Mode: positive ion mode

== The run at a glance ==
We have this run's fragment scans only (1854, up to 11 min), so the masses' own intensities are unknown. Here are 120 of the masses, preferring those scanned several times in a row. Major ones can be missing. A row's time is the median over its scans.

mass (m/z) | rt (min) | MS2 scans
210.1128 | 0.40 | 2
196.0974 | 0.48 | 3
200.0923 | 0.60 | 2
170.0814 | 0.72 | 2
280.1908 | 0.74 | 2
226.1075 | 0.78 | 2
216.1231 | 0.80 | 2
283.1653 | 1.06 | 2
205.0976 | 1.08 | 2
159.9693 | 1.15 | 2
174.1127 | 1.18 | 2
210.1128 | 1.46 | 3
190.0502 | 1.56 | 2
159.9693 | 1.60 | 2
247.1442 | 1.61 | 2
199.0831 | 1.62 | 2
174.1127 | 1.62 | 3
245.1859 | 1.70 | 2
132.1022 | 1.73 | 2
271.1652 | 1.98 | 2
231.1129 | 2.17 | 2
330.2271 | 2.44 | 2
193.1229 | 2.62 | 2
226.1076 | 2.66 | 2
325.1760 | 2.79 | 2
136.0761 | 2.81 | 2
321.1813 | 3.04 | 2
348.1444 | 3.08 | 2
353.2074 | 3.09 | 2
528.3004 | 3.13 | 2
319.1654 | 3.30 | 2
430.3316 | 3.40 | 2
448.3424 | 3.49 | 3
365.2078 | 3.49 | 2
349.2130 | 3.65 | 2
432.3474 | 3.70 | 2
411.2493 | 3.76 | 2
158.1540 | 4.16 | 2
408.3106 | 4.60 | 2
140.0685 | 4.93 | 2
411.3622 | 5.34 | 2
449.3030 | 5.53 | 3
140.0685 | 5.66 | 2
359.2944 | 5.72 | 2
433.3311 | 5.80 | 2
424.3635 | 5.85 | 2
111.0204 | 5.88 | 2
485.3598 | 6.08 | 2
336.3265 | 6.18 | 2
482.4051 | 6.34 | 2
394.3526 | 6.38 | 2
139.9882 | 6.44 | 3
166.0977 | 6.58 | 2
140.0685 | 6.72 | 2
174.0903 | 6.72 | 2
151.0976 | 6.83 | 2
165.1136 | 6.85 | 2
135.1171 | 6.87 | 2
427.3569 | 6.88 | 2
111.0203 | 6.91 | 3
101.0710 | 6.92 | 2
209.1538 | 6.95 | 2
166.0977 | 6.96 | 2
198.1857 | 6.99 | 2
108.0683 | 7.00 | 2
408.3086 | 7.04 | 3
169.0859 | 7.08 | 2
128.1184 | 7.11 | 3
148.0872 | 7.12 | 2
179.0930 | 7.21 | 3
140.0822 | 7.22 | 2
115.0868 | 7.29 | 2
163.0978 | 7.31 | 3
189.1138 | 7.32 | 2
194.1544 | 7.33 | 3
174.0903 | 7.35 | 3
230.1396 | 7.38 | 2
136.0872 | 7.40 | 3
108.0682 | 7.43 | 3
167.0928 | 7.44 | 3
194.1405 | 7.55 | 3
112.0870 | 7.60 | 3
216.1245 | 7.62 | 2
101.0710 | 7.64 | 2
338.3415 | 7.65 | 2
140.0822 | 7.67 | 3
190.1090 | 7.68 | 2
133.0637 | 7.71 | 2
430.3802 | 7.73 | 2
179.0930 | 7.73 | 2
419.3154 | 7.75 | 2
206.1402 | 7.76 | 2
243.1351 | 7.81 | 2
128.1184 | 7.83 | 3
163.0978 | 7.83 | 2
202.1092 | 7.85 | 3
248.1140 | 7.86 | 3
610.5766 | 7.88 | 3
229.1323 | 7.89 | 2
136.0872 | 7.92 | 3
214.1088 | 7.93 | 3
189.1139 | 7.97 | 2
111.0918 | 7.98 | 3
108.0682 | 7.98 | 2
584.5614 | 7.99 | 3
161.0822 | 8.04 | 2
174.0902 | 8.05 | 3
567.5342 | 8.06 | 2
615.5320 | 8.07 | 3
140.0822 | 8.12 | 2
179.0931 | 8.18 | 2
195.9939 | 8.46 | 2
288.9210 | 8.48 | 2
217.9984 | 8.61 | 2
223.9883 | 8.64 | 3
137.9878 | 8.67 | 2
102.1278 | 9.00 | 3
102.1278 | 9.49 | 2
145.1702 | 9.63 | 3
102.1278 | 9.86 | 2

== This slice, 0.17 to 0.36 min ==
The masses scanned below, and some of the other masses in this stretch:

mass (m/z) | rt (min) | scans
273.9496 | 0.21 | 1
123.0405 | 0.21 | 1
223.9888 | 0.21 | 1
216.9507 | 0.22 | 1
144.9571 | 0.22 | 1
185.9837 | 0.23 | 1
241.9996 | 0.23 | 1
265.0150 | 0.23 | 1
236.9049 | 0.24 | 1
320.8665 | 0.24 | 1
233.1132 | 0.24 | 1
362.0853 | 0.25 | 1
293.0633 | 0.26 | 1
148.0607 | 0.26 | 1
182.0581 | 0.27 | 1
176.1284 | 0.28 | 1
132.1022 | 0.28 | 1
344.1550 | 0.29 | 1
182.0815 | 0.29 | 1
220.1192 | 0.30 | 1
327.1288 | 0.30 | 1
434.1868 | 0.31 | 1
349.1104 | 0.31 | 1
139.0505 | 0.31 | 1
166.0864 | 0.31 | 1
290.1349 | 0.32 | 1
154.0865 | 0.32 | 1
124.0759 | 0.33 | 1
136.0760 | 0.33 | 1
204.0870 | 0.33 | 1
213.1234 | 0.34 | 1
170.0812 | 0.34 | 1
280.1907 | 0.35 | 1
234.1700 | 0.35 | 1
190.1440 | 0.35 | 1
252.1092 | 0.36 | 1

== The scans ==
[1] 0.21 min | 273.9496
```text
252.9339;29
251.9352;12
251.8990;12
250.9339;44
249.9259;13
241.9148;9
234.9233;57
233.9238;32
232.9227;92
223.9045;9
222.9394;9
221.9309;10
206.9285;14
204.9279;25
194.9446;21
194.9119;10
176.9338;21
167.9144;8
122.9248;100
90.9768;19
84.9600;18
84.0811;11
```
Likely inorganic or metal-containing ion.

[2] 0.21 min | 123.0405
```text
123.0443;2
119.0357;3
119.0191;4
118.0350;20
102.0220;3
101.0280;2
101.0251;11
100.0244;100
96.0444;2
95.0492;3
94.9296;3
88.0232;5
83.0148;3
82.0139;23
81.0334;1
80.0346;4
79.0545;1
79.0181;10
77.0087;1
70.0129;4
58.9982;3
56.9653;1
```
Likely magnesium adduct ion: MgC4H7N2O+.

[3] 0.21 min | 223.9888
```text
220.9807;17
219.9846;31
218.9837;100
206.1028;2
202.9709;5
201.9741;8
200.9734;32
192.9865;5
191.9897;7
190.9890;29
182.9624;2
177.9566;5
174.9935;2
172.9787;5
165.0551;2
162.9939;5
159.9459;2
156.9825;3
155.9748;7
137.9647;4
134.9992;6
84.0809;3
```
Likely metal adduct ion.

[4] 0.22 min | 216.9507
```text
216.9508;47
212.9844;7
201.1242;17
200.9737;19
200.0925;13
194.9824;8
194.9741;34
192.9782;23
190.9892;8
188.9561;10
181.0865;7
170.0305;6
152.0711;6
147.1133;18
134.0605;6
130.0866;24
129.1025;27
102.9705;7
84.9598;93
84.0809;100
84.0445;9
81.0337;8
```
Likely inorganic or metal-containing ion. A better scan would help confirm this.

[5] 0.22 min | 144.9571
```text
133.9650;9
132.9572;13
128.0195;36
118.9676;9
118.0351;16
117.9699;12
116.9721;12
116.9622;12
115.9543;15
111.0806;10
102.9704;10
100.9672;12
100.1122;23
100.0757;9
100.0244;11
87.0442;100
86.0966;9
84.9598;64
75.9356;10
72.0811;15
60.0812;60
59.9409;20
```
Likely inorganic or metal-containing ion. A better scan would help confirm this.

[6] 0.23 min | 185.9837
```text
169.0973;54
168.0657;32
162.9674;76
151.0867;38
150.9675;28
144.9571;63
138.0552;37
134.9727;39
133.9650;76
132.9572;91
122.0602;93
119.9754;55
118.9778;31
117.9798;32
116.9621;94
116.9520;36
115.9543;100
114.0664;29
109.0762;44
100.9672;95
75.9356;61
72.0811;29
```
Likely inorganic or metal-containing ion.

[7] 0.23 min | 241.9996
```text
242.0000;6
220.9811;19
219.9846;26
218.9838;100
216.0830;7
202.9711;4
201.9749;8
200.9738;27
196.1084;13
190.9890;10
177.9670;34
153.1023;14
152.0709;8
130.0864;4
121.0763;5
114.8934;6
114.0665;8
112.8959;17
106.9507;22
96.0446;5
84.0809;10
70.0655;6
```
Likely inorganic or metal-containing ion. A better scan would help confirm this.

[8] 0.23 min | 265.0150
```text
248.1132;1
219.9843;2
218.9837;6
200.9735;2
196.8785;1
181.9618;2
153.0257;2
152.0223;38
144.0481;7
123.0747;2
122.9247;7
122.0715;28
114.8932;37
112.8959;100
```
Likely inorganic or metal-containing ion. A better scan would help confirm this.

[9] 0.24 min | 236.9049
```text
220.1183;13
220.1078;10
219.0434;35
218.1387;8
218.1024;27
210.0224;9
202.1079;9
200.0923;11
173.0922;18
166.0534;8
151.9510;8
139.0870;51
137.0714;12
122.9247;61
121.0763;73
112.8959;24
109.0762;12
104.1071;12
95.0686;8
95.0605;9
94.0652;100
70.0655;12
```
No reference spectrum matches. Formula: undetermined.

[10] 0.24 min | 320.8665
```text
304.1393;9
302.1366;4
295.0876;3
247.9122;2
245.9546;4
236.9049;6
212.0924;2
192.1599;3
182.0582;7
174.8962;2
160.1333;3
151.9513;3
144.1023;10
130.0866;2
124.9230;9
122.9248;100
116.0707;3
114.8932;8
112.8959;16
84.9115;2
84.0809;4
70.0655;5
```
Likely inorganic or metal-containing ion. A better scan would help confirm this.

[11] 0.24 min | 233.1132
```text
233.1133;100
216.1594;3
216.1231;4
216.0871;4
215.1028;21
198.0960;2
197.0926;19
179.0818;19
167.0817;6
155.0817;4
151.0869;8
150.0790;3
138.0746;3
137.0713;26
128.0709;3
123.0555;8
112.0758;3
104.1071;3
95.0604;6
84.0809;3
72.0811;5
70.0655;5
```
Likely formula C9H16N2O5 ([M+H]+, ion C9H17N2O5+).
Candidates for C9H16N2O5 [M+H]+, with the chance of each:
- 0.44 CC(O)c1ncc(C(O)C(O)C(O)CO)[nH]1
- 0.56 something else
Peak assignments:
- 70.0655 C4H8N+
- 72.0811 C4H10N+
- 84.0809 C5H10N+
- 95.0604 C5H7N2+
- 104.1071 C5H14NO+
- 112.0758 C6H10NO+
- 123.0555 C6H7N2O+
- 128.0709 C6H10NO2+
- 137.0713 C7H9N2O+
- 150.0790 C8H10N2O+•
- 151.0869 C8H11N2O+
- 155.0817 C7H11N2O2+ loss of C2H6O3
- 167.0817 C8H11N2O2+
- 179.0818 C9H11N2O2+ loss of 3 H2O
- 197.0926 C9H13N2O3+ loss of 2 H2O
- 215.1028 C9H15N2O4+ loss of H2O
- 216.0871 C9H14NO5+ loss of NH3
- 233.1133 C9H17N2O5+ (precursor)

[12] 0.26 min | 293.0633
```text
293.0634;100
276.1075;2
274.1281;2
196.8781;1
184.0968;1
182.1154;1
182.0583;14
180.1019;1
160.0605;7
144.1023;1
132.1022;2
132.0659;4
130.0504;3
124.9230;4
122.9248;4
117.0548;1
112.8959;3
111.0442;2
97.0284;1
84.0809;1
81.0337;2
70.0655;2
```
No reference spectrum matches. Formula: undetermined. Low-mass fragments fit 160.0605 C6H10NO4+, 144.1023 C7H14NO2+, 132.1022 C6H14NO2+, 132.0659 C5H10NO3+, 130.0504 C5H8NO3+, 117.0548 C5H9O3+, 111.0442 C6H7O2+, 97.0284 C5H5O2+, 84.0809 C5H10N+, 81.0337 C5H5O+, 70.0655 C4H8N+. Often a marker: 70.0655 (proline immonium); isomers are possible.

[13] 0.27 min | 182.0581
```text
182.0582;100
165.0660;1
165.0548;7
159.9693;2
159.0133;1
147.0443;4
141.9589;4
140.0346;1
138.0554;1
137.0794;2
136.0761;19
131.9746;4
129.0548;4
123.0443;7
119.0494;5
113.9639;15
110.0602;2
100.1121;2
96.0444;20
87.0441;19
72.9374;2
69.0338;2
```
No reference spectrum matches. Formula: undetermined. Low-mass fragments fit 140.0346 C6H6NO3+, 138.0554 C7H8NO2+, 129.0548 C6H9O3+, 123.0443 C7H7O2+, 110.0602 C6H8NO+, 87.0441 C4H7O2+, 69.0338 C4H5O+.

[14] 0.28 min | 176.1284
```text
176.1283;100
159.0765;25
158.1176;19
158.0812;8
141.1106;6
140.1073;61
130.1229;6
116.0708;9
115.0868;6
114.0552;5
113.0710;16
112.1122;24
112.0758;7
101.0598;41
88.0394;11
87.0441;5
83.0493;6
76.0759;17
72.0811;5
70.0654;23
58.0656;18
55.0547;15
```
Likely formula C8H17NO3 ([M+H]+, ion C8H18NO3+).
Candidates for C8H17NO3 [M+H]+, with the chance of each:
- 0.33 5-(2-hydroxypropylamino)pentanoic acid, CC(O)CNCCCCC(=O)O
- 0.06 5-(1-hydroxypropan-2-ylamino)pentanoic acid, CC(CO)NCCCCC(=O)O
- 0.61 something else
Peak assignments:
- 55.0547 C4H7+
- 58.0656 C3H8N+
- 70.0654 C4H8N+
- 72.0811 C4H10N+
- 76.0759 C3H10NO+
- 83.0493 C5H7O+
- 87.0441 C4H7O2+ loss of C4H11NO
- 88.0394 C3H6NO2+ loss of C5H12O
- 101.0598 C5H9O2+ loss of C3H9NO
- 112.0758 C6H10NO+
- 112.1122 C7H14N+ loss of CH2O2 + H2O
- 114.0552 C5H8NO2+
- 116.0708 C5H10NO2+ loss of C3H8O
- 130.1229 C7H16NO+ loss of CH2O2
- 140.1073 C8H14NO+ loss of 2 H2O
- 158.1176 C8H16NO2+ loss of H2O
- 176.1283 C8H18NO3+ (precursor)

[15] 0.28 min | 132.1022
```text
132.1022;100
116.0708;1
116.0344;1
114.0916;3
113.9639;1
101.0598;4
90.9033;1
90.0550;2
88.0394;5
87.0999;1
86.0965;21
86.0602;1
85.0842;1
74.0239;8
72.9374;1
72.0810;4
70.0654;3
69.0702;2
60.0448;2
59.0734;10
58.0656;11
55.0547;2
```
Likely formula C6H13NO2 ([M+H]+, ion C6H14NO2+).
Candidates, with the chance of each:
- 0.06 Leucine, CC(C)CC(N)C(=O)O as [M+H]+
- 0.04 Alanine betaine, CC(C(=O)[O-])[N+](C)(C)C as [M+H]+
- 0.03 2-hydroxy-4,4-dimethylmorpholin-4-ium, C[N+]1(C)CCOC(O)C1 as [M]+
- 0.87 something else
Peak assignments:
- 55.0547 C4H7+ loss of C2H7NO2
- 58.0656 C3H8N+ loss of C3H6O2
- 60.0448 C2H6NO+ loss of C4H8O
- 69.0702 C5H9+ loss of CH5NO2
- 70.0654 C4H8N+ loss of C2H6O2
- 72.0810 C4H10N+ loss of C2H4O2
- 74.0239 C2H4NO2+ loss of C4H10
- 86.0602 C4H8NO+ loss of C2H6O
- 86.0965 C5H12N+ loss of CH2O2
- 88.0394 C3H6NO2+ loss of C3H8
- 90.0550 C3H8NO2+ loss of C3H6
- 101.0598 C5H9O2+ loss of CH5N
- 114.0916 C6H12NO+ loss of H2O
- 116.0708 C5H10NO2+ loss of CH4
- 132.1022 C6H14NO2+ (precursor)

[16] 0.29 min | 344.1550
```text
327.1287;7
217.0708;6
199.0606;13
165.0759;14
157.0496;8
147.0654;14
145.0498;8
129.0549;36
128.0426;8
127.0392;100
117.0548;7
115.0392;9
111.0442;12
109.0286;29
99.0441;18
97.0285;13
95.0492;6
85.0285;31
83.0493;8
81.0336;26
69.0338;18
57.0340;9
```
Likely formula C12H22O10 ([M+NH4]+, ion C12H26NO10+).
Peak assignments:
- 57.0340 C3H5O+
- 69.0338 C4H5O+
- 81.0336 C5H5O+
- 83.0493 C5H7O+
- 85.0285 C4H5O2+
- 95.0492 C6H7O+
- 97.0285 C5H5O2+
- 99.0441 C5H7O2+
- 109.0286 C6H5O2+
- 111.0442 C6H7O2+
- 115.0392 C5H7O3+
- 117.0548 C5H9O3+
- 127.0392 C6H7O3+
- 129.0549 C6H9O3+
- 145.0498 C6H9O4+
- 147.0654 C6H11O4+
- 157.0496 C7H9O4+
- 165.0759 C6H13O5+
- 199.0606 C9H11O5+
- 217.0708 C9H13O6+
- 327.1287 C12H23O10+ loss of NH3

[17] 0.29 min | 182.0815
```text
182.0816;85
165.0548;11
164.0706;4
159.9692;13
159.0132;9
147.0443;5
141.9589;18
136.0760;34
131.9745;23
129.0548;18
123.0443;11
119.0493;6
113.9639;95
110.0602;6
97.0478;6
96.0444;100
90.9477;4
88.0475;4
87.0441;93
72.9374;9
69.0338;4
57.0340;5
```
Tentatively Tyrosine, NC(Cc1ccc(O)cc1)C(=O)O (C9H11NO3, [M+H]+).
Candidates for C9H11NO3 [M+H]+, with the chance of each:
- 0.65 Tyrosine, NC(Cc1ccc(O)cc1)C(=O)O
- 0.35 something else
Peak assignments:
- 57.0340 C3H5O+
- 69.0338 C4H5O+
- 87.0441 C4H7O2+ loss of C5H5NO
- 96.0444 C5H6NO+ loss of C4H6O2
- 110.0602 C6H8NO+ loss of C3H4O2
- 119.0493 C8H7O+ loss of CH5NO2
- 123.0443 C7H7O2+ loss of C2H5NO
- 129.0548 C6H9O3+ loss of C3H3N
- 136.0760 C8H10NO+ loss of CH2O2
- 147.0443 C9H7O2+ loss of H2O + NH3
- 165.0548 C9H9O3+ loss of NH3
- 182.0816 C9H12NO3+ (precursor)

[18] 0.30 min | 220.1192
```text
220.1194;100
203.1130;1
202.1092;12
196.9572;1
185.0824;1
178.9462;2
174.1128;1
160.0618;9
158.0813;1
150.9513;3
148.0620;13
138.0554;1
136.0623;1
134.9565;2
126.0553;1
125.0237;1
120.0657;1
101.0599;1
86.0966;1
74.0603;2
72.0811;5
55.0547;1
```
Likely Zeatin, CC(=CCNc1nc[nH]c2ncnc1-2)CO or a close isomer (C10H13N5O, [M+H]+).
Candidates for C10H13N5O [M+H]+, with the chance of each:
- 0.48 Zeatin, CC(=CCNc1nc[nH]c2ncnc1-2)CO
- 0.06 1-(7H-purin-6-yl)piperidin-4-ol, OC1CCN(c2ncnc3nc[nH]c23)CC1
- 0.46 something else
Peak assignments:
- 55.0547 C4H7+
- 72.0811 C4H10N+
- 74.0603 C3H8NO+
- 136.0623 C5H6N5+ loss of C5H8O
- 148.0620 C6H6N5+ loss of C4H8O
- 160.0618 C7H6N5+ loss of C3H8O
- 185.0824 C10H9N4+ loss of H2O + NH3
- 202.1092 C10H12N5+ loss of H2O
- 220.1194 C10H14N5O+ (precursor)

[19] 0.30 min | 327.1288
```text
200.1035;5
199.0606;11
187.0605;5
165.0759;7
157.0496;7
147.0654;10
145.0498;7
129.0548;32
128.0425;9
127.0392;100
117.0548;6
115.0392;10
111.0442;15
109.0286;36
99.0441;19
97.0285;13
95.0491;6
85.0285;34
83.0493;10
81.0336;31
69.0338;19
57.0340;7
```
Comes out with scan 16, and the two masses fit one molecule, C12H22O10, as [M+NH4]+ there and [M+H]+ here. The ion is then C12H23O10+.
Candidates for C12H24O11 [M+H-H2O]+, with the chance of each:
- 0.28 maltitol, OCC(O)C(O)C(OC1OC(CO)C(O)C(O)C1O)C(O)CO
- 0.03 alpha-Galf-(1->2)-Gal-OH, OCC(O)C(O)C(O)C(CO)OC1OC(C(O)CO)C(O)C1O
- 0.69 something else
Peak assignments:
- 57.0340 C3H5O+
- 69.0338 C4H5O+
- 81.0336 C5H5O+
- 83.0493 C5H7O+
- 85.0285 C4H5O2+
- 95.0491 C6H7O+
- 97.0285 C5H5O2+
- 99.0441 C5H7O2+
- 109.0286 C6H5O2+
- 111.0442 C6H7O2+
- 115.0392 C5H7O3+
- 117.0548 C5H9O3+
- 127.0392 C6H7O3+
- 129.0548 C6H9O3+
- 145.0498 C6H9O4+
- 147.0654 C6H11O4+
- 157.0496 C7H9O4+
- 165.0759 C6H13O5+
- 199.0606 C9H11O5+

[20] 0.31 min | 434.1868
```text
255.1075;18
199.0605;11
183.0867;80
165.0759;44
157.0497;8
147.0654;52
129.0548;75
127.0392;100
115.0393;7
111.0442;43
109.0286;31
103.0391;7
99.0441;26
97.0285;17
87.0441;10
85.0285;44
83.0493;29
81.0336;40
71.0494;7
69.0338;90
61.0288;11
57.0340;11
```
Likely formula C15H28O13 ([M+NH4]+, ion C15H32NO13+).
Peak assignments:
- 57.0340 C3H5O+
- 61.0288 C2H5O2+
- 69.0338 C4H5O+
- 71.0494 C4H7O+
- 81.0336 C5H5O+
- 83.0493 C5H7O+
- 85.0285 C4H5O2+
- 87.0441 C4H7O2+
- 97.0285 C5H5O2+
- 99.0441 C5H7O2+
- 103.0391 C4H7O3+
- 109.0286 C6H5O2+
- 111.0442 C6H7O2+
- 115.0393 C5H7O3+
- 127.0392 C6H7O3+
- 129.0548 C6H9O3+
- 147.0654 C6H11O4+
- 157.0497 C7H9O4+
- 165.0759 C6H13O5+
- 183.0867 C6H15O6+
- 199.0605 C9H11O5+
- 255.1075 C9H19O8+

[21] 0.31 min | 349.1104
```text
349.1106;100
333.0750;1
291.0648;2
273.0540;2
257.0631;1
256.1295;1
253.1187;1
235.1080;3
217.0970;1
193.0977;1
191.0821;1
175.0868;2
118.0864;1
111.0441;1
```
Elutes with scan 16, and together they fit one molecule, C12H22O10, as [M+NH4]+ there and [M+Na]+ here. The ion is then C12H22NaO10+.

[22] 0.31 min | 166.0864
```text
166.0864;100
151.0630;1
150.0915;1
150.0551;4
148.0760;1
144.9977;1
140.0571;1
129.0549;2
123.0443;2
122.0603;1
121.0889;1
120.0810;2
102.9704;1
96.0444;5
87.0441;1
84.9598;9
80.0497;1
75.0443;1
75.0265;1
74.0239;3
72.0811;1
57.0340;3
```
Likely formula C9H11NO2 ([M+H]+, ion C9H12NO2+).
Candidates for C9H11NO2 [M+H]+, with the chance of each:
- 0.17 4-(Dimethylamino)benzoic acid, CN(C)c1ccc(C(=O)O)cc1
- 0.83 something else
Peak assignments:
- 57.0340 C3H5O+
- 74.0239 C2H4NO2+ loss of C7H8
- 75.0443 C3H7O2+ loss of C6H5N
- 80.0497 C5H6N+ loss of C4H6O2
- 87.0441 C4H7O2+ loss of C5H5N
- 96.0444 C5H6NO+ loss of C4H6O
- 120.0810 C8H10N+ loss of CH2O2
- 121.0889 C8H11N+•
- 122.0603 C7H8NO+ loss of C2H4O
- 123.0443 C7H7O2+ loss of C2H5N
- 148.0760 C9H10NO+ loss of H2O
- 150.0551 C8H8NO2+ loss of CH4
- 151.0630 C8H9NO2+•
- 166.0864 C9H12NO2+ (precursor)

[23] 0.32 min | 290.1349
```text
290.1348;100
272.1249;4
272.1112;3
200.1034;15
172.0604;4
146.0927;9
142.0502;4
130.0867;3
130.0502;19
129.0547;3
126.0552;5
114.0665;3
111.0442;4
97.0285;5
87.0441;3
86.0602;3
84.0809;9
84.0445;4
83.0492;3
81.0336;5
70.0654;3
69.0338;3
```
Ion formula probably C11H20N3O6+.
Peak assignments:
- 69.0338 C4H5O+
- 70.0654 C4H8N+
- 81.0336 C5H5O+
- 83.0492 C5H7O+
- 84.0445 C4H6NO+
- 84.0809 C5H10N+
- 86.0602 C4H8NO+
- 87.0441 C4H7O2+
- 97.0285 C5H5O2+
- 111.0442 C6H7O2+
- 114.0665 C4H8N3O+
- 126.0552 C6H8NO2+
- 129.0547 C6H9O3+
- 130.0502 C5H8NO3+
- 130.0867 C6H12NO2+
- 142.0502 C6H8NO3+
- 146.0927 C5H12N3O2+
- 172.0604 C7H10NO4+
- 200.1034 C8H14N3O3+ loss of C3H6O3
- 272.1249 C11H18N3O5+ loss of H2O
- 290.1348 C11H20N3O6+ (precursor)

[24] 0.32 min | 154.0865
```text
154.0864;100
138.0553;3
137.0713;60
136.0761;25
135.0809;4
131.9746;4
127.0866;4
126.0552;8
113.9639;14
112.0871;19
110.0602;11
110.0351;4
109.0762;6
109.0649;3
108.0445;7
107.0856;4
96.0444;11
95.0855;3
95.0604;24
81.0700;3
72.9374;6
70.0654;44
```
Ion formula probably C8H12NO2+.

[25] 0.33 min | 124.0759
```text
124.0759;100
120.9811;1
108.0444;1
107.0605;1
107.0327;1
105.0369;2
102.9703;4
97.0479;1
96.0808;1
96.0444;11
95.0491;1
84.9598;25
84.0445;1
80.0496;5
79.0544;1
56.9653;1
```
The ion is C7H10NO+. A better scan would help confirm this.

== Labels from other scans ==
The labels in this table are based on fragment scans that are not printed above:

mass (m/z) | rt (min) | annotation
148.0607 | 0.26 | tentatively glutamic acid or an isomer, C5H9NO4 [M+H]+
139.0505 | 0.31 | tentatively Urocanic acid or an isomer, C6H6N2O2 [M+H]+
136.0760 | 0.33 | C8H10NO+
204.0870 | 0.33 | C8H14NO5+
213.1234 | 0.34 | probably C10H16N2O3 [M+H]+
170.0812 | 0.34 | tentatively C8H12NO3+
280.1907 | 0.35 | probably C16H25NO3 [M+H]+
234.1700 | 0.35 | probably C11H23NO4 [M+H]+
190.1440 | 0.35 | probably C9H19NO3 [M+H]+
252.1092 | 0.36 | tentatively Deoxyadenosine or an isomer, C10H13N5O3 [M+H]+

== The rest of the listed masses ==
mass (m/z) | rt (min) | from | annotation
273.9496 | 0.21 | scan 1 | probably an inorganic or metal-containing ion
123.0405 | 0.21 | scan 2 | probably a magnesium adduct ion
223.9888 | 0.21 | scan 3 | probably a metal adduct ion
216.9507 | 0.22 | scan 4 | probably an inorganic or metal-containing ion
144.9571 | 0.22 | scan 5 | probably an inorganic or metal-containing ion
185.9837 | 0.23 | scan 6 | probably an inorganic or metal-containing ion
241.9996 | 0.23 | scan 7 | probably an inorganic or metal-containing ion
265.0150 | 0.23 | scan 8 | probably an inorganic or metal-containing ion
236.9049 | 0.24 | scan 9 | unassigned
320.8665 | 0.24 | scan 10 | probably an inorganic or metal-containing ion
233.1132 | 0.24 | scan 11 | probably C9H16N2O5 [M+H]+
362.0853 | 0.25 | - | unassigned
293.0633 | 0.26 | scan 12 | unassigned
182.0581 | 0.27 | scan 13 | unassigned
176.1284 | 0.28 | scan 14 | probably C8H17NO3 [M+H]+
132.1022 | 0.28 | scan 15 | probably C6H13NO2 [M+H]+
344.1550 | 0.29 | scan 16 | probably C12H22O10 [M+NH4]+
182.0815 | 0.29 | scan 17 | tentatively Tyrosine, C9H11NO3 [M+H]+
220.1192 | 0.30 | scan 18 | likely Zeatin or an isomer, C10H13N5O [M+H]+
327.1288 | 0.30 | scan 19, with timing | probably [M+H]+ of the molecule that gives 344.1550 (C12H22O10)
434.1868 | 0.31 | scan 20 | probably C15H28O13 [M+NH4]+
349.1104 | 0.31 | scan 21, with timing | probably [M+Na]+ of the molecule that gives 344.1550 (C12H22O10)
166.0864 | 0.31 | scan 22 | probably C9H11NO2 [M+H]+
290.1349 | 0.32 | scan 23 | tentatively C11H20N3O6+
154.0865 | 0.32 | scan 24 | tentatively C8H12NO2+
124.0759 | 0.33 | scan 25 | probably C7H10NO+

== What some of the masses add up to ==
- At 0.29 min, 3 masses probably come from one molecule, C12H22O10: 344.1550 [M+NH4]+, 327.1288 [M+H]+ and 349.1104 [M+Na]+.